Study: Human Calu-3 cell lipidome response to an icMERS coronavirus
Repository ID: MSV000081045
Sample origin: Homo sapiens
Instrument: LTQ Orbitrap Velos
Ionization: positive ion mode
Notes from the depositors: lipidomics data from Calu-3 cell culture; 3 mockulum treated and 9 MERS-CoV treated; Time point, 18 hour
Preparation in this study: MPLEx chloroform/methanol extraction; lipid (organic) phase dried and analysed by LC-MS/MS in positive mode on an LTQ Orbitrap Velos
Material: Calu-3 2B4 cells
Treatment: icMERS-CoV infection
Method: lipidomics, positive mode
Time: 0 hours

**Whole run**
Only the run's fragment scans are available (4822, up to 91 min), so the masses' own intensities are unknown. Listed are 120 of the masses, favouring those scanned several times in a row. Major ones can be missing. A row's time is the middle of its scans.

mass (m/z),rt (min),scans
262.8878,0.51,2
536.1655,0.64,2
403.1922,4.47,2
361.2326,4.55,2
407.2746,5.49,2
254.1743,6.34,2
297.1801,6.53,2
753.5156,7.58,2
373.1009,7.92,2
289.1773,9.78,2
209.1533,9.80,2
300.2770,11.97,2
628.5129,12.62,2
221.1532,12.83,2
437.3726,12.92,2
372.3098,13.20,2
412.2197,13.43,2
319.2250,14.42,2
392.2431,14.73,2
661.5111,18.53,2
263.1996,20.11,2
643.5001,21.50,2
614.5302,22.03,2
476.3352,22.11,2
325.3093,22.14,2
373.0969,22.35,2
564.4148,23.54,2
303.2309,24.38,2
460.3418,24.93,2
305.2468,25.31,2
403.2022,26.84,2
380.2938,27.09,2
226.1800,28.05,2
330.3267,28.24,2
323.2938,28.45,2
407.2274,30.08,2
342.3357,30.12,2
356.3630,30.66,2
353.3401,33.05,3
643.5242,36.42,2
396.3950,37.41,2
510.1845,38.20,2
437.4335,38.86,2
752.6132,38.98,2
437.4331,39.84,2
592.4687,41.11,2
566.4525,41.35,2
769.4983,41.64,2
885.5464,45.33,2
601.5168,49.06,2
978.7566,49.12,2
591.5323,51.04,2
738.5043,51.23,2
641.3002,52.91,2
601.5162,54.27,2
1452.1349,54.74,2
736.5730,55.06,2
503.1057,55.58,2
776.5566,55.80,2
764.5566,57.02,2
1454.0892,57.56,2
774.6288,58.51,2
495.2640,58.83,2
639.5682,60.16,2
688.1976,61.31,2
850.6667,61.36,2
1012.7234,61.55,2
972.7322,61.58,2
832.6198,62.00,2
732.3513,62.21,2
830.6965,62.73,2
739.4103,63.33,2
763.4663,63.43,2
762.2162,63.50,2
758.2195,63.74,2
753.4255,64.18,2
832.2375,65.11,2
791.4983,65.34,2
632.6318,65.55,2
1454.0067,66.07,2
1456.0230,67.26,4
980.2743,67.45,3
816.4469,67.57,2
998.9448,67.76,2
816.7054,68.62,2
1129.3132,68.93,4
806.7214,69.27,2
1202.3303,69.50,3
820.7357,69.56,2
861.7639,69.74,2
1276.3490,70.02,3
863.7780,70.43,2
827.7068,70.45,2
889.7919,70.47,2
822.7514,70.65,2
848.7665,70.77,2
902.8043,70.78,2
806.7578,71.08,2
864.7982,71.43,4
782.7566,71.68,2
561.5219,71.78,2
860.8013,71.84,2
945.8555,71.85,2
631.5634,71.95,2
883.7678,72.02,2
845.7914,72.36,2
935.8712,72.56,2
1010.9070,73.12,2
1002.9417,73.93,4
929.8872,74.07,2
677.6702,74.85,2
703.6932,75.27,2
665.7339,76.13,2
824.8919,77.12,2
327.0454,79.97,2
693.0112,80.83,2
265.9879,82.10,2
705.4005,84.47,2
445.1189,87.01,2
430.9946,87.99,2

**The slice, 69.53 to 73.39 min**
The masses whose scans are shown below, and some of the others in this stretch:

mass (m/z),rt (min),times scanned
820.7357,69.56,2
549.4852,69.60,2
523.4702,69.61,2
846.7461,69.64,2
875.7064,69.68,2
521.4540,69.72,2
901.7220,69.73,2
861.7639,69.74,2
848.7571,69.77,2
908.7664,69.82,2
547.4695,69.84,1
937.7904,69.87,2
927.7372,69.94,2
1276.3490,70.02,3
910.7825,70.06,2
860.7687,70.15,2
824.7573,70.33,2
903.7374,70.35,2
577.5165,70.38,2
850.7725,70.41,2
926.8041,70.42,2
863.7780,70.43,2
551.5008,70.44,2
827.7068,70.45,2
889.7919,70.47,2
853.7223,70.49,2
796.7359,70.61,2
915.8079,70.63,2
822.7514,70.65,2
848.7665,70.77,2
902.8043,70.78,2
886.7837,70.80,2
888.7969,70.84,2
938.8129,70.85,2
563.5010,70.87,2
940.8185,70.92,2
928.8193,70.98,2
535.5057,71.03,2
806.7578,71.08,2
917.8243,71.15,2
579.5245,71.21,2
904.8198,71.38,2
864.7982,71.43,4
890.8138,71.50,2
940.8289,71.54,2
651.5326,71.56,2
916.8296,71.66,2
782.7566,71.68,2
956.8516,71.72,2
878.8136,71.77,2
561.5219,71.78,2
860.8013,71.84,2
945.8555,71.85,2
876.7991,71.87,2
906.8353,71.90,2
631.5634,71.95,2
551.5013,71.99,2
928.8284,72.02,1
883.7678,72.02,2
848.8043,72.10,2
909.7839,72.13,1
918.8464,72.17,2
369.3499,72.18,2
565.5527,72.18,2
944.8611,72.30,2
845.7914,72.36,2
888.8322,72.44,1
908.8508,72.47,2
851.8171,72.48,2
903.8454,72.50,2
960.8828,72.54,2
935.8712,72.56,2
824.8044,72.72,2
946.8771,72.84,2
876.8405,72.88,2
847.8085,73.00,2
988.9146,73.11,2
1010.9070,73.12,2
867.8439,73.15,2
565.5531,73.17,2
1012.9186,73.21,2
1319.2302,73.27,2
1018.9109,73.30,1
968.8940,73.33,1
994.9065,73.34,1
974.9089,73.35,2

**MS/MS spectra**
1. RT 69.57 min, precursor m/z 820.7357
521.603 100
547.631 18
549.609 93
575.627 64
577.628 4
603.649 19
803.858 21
Best ion formula, uncertain: C51H98NO6+. This scan alone may not settle the call.

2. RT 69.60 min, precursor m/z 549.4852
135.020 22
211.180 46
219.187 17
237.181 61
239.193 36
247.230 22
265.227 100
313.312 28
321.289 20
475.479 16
The ion is C35H65O4+. This scan alone may not settle the call. Much of the strong signal is not assigned to this ion.

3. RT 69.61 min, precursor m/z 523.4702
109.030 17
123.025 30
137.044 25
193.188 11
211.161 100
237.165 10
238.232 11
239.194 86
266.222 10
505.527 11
The ion is C33H63O4+. This scan alone may not settle the call.

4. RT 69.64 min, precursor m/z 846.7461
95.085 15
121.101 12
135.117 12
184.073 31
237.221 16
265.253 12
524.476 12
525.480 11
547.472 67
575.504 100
Small ions: 135.117 C10H15+, 121.101 C9H13+, 95.085 C7H11+. Formula: undetermined. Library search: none.

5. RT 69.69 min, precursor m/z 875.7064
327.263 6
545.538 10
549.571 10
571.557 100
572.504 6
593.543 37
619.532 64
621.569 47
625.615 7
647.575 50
The ion is C55H96NaO6+. This scan alone may not settle the call.

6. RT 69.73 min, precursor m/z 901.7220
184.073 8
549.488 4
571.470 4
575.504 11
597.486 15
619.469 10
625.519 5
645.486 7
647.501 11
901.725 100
Formula: undetermined. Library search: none.

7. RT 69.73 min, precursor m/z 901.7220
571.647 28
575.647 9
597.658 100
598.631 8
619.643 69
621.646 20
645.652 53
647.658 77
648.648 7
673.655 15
The ion is C57H98NaO6+. This scan alone may not settle the call.

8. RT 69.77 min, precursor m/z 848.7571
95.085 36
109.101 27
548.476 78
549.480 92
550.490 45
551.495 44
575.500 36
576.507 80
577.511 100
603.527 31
Best ion formula, uncertain: C53H100NO6+. The selected precursor is its M+2 isotope peak.

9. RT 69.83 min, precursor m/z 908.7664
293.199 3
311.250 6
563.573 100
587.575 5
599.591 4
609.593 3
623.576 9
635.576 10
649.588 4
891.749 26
Best ion formula, uncertain: C58H102NO6+. (p = 0.75).
Fragment ions: m/z 635.576 C44H75O2+ | m/z 623.576 C43H75O2+ | m/z 587.575 C40H75O2+ | m/z 563.573 C38H75O2+

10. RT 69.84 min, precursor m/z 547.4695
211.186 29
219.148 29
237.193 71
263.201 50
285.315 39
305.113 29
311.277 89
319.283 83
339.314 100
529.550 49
The ion is C35H63O4+. This scan alone may not settle the call. Much of the strong signal is not assigned to this ion.

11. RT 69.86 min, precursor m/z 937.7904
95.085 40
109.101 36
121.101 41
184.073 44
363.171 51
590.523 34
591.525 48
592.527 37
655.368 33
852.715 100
Small ions: 121.101 C9H13+, 109.101 C8H13+, 95.085 C7H11+. Formula: undetermined. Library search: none.

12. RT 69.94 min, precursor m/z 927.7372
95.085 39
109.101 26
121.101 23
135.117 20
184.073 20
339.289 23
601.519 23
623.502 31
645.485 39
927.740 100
Small ions: 135.117 C10H15+, 121.101 C9H13+, 109.101 C8H13+, 95.085 C7H11+. Formula: undetermined. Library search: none.

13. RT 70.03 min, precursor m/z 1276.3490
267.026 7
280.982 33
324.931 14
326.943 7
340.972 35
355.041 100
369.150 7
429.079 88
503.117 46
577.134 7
Likely siloxane background ion. This scan alone may not settle the call. (p = 0.93)

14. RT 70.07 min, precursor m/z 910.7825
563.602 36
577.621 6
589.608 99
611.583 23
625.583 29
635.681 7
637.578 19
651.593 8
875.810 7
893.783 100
Best ion formula, uncertain: C58H104NO6+. (p = 0.84).
Fragment ions: m/z 893.783 C58H103NO5+• | m/z 651.593 C41H79O5+ | m/z 637.578 C40H77O5+

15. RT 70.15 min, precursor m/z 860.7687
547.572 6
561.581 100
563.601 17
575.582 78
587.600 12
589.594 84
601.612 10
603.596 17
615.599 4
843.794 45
Best ion formula, uncertain: C54H102NO6+. This scan alone may not settle the call.

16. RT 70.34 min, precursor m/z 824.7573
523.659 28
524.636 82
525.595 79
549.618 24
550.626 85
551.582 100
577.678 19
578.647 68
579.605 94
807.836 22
Best ion formula, uncertain: C51H100NO6+. The selected precursor is its M+2 isotope peak.

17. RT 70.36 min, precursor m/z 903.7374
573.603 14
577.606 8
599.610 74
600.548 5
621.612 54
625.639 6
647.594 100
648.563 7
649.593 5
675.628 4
C57H100NaO6+; most likely C57H100O6 as [M+Na]+. No structure assigned. This scan alone may not settle the call. (p = 0.90).
Fragment ions: m/z 649.593 C45H77O2+

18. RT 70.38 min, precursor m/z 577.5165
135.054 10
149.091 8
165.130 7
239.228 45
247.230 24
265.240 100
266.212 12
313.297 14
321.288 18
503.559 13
Best ion formula, uncertain: C37H69O4+. This scan alone may not settle the call. Much of the strong signal is not assigned to this ion.

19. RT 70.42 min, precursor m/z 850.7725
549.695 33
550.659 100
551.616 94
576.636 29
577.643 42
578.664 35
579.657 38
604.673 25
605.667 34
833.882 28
Best ion formula, uncertain: C53H102NO6+. The selected precursor is its M+2 isotope peak.

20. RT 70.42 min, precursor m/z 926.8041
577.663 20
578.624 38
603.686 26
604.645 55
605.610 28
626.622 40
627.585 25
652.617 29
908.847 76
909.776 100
Best ion formula, uncertain: C59H106NO6+. The selected precursor is its M+2 isotope peak. (p = 0.65)

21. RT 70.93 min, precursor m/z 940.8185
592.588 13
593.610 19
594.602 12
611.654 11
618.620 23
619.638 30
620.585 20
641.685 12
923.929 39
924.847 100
Best ion formula, uncertain: C60H108NO6+. The selected precursor is its M+2 isotope peak.

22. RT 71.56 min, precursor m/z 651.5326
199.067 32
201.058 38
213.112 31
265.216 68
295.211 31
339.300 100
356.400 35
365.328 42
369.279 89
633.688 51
The ion is C43H71O4+. This scan alone may not settle the call.

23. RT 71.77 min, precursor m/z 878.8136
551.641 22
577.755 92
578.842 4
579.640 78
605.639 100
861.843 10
Best ion formula, uncertain: C55H108NO6+.

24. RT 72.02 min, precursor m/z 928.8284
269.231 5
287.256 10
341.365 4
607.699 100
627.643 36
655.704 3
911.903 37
Best ion formula, uncertain: C59H110NO6+.

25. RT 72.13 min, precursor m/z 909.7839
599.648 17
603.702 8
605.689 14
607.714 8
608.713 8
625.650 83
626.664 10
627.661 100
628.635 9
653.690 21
Best ion formula, uncertain: C57H106NaO6+. This ion alone may not settle the call.

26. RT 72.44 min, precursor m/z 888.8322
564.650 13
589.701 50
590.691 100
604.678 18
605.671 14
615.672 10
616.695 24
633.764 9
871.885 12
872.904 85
Best ion formula, uncertain: C57H110NO5+. This scan alone may not settle the call.

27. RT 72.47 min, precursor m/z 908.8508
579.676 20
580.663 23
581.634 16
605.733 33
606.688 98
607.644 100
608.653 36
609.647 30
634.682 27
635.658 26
The ion is C57H112NO6+. The selected precursor is its M+2 isotope peak.

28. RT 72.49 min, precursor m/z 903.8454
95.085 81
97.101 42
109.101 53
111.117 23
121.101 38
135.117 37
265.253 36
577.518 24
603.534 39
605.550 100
Best ion formula, uncertain: C57H111N2O5+. This ion alone may not settle the call. (p = 0.51).
Fragment ions: m/z 605.550 C39H73O4+ | m/z 603.534 C39H71O4+ | m/z 577.518 C37H69O4+ | m/z 265.253 C18H33O+ | m/z 135.117 C10H15+ | m/z 121.101 C9H13+ | m/z 111.117 C8H15+ | m/z 109.101 C8H13+ | m/z 97.101 C7H13+ | m/z 95.085 C7H11+

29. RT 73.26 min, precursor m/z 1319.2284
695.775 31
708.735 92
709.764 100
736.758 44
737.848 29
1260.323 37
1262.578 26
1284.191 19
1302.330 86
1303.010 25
Best ion formula, uncertain: C90H160NO4+. This ion alone may not settle the call. Much of the strong signal is not assigned to this ion.

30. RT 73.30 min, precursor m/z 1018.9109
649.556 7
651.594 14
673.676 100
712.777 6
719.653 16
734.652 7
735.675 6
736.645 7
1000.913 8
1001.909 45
Best ion formula, uncertain: C67H120NO5+. (p = 0.58).
Fragment ions: m/z 1001.909 C67H119NO4+• | m/z 719.653 C46H87O5+ | m/z 651.594 C41H79O5+ | m/z 649.556 C44H73O3+

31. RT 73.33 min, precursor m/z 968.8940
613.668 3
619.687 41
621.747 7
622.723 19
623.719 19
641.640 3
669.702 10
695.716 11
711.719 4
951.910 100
Best ion formula, uncertain: C63H118NO5+. This scan alone may not settle the call.

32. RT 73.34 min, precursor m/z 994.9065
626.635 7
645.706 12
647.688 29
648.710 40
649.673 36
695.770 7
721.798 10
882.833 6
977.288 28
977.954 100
Best ion formula, uncertain: C65H118NO5+. The selected precursor is its M+2 isotope peak.

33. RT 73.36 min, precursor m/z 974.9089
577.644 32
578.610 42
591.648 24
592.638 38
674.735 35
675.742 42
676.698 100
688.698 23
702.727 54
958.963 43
Best ion formula, uncertain: C62H120NO6+.

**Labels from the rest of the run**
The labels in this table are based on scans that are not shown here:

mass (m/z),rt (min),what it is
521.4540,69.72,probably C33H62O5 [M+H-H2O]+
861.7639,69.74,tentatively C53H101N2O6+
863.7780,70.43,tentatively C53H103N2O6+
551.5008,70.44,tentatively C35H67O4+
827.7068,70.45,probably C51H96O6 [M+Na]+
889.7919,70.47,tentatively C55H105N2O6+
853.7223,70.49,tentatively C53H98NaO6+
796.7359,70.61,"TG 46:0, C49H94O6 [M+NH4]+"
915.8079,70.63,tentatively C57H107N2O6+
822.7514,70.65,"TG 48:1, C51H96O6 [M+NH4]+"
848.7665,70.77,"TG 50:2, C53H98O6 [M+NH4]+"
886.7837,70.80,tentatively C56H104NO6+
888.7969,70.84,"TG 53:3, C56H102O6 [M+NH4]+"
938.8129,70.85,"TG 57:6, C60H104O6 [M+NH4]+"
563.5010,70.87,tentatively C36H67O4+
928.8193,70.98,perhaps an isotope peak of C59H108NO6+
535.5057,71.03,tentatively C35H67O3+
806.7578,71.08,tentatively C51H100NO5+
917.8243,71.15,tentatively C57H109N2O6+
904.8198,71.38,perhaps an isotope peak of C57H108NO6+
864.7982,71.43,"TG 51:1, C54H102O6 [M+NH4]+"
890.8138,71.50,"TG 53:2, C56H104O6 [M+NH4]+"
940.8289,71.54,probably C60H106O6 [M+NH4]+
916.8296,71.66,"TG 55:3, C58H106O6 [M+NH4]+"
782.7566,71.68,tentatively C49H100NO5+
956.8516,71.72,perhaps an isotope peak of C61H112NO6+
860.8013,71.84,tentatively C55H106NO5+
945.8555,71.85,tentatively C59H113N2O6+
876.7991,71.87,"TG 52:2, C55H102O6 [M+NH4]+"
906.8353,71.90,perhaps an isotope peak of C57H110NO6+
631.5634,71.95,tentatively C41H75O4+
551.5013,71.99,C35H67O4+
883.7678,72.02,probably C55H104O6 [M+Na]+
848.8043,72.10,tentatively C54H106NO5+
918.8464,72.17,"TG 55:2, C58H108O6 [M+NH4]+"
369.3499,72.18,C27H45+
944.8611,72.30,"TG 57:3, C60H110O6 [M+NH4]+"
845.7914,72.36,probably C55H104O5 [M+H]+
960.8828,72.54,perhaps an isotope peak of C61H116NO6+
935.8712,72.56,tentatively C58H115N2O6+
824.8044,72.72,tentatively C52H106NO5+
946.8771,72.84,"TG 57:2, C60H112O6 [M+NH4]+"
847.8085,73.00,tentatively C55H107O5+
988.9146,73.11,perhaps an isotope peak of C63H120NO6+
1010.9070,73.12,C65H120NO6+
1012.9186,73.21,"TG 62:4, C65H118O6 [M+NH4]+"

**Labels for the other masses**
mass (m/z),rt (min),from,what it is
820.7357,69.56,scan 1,tentatively C51H98NO6+
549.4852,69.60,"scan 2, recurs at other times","probably C35H65O4+ (the spectrum may be mixed) (perhaps background, or a peak's tail)"
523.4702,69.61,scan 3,probably C33H63O4+
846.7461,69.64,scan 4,unlabelled
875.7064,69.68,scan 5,probably C55H96NaO6+
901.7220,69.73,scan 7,probably C57H98NaO6+
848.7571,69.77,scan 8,perhaps an isotope peak of C53H100NO6+
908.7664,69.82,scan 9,tentatively C58H102NO6+
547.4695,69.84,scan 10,probably C35H63O4+ (the spectrum may be mixed)
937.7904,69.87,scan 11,unlabelled
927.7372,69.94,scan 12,unlabelled
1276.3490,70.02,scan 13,probably a siloxane background ion
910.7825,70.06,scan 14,tentatively C58H104NO6+
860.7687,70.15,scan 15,tentatively C54H102NO6+
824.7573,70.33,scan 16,perhaps an isotope peak of C51H100NO6+
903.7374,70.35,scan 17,probably C57H100O6 [M+Na]+
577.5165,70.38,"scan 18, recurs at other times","tentatively C37H69O4+ (the spectrum may be mixed) (perhaps background, or a peak's tail)"
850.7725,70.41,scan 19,perhaps an isotope peak of C53H102NO6+
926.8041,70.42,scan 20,perhaps an isotope peak of C59H106NO6+
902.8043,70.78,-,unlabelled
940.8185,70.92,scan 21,perhaps an isotope peak of C60H108NO6+
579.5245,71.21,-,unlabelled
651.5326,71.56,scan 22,probably C43H71O4+
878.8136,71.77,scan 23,tentatively C55H108NO6+
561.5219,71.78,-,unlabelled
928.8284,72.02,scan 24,tentatively C59H110NO6+
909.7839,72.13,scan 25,tentatively C57H106NaO6+
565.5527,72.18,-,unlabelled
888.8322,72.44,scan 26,tentatively C57H110NO5+
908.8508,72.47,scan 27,perhaps an isotope peak of C57H112NO6+
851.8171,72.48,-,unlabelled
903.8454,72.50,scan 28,tentatively C57H111N2O5+
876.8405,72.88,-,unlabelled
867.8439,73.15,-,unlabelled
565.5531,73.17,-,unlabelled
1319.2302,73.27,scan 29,tentatively C90H160NO4+ (the spectrum may be mixed)
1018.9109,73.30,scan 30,tentatively C67H120NO5+
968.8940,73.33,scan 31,tentatively C63H118NO5+
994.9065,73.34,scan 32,perhaps an isotope peak of C65H118NO5+
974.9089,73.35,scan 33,tentatively C62H120NO6+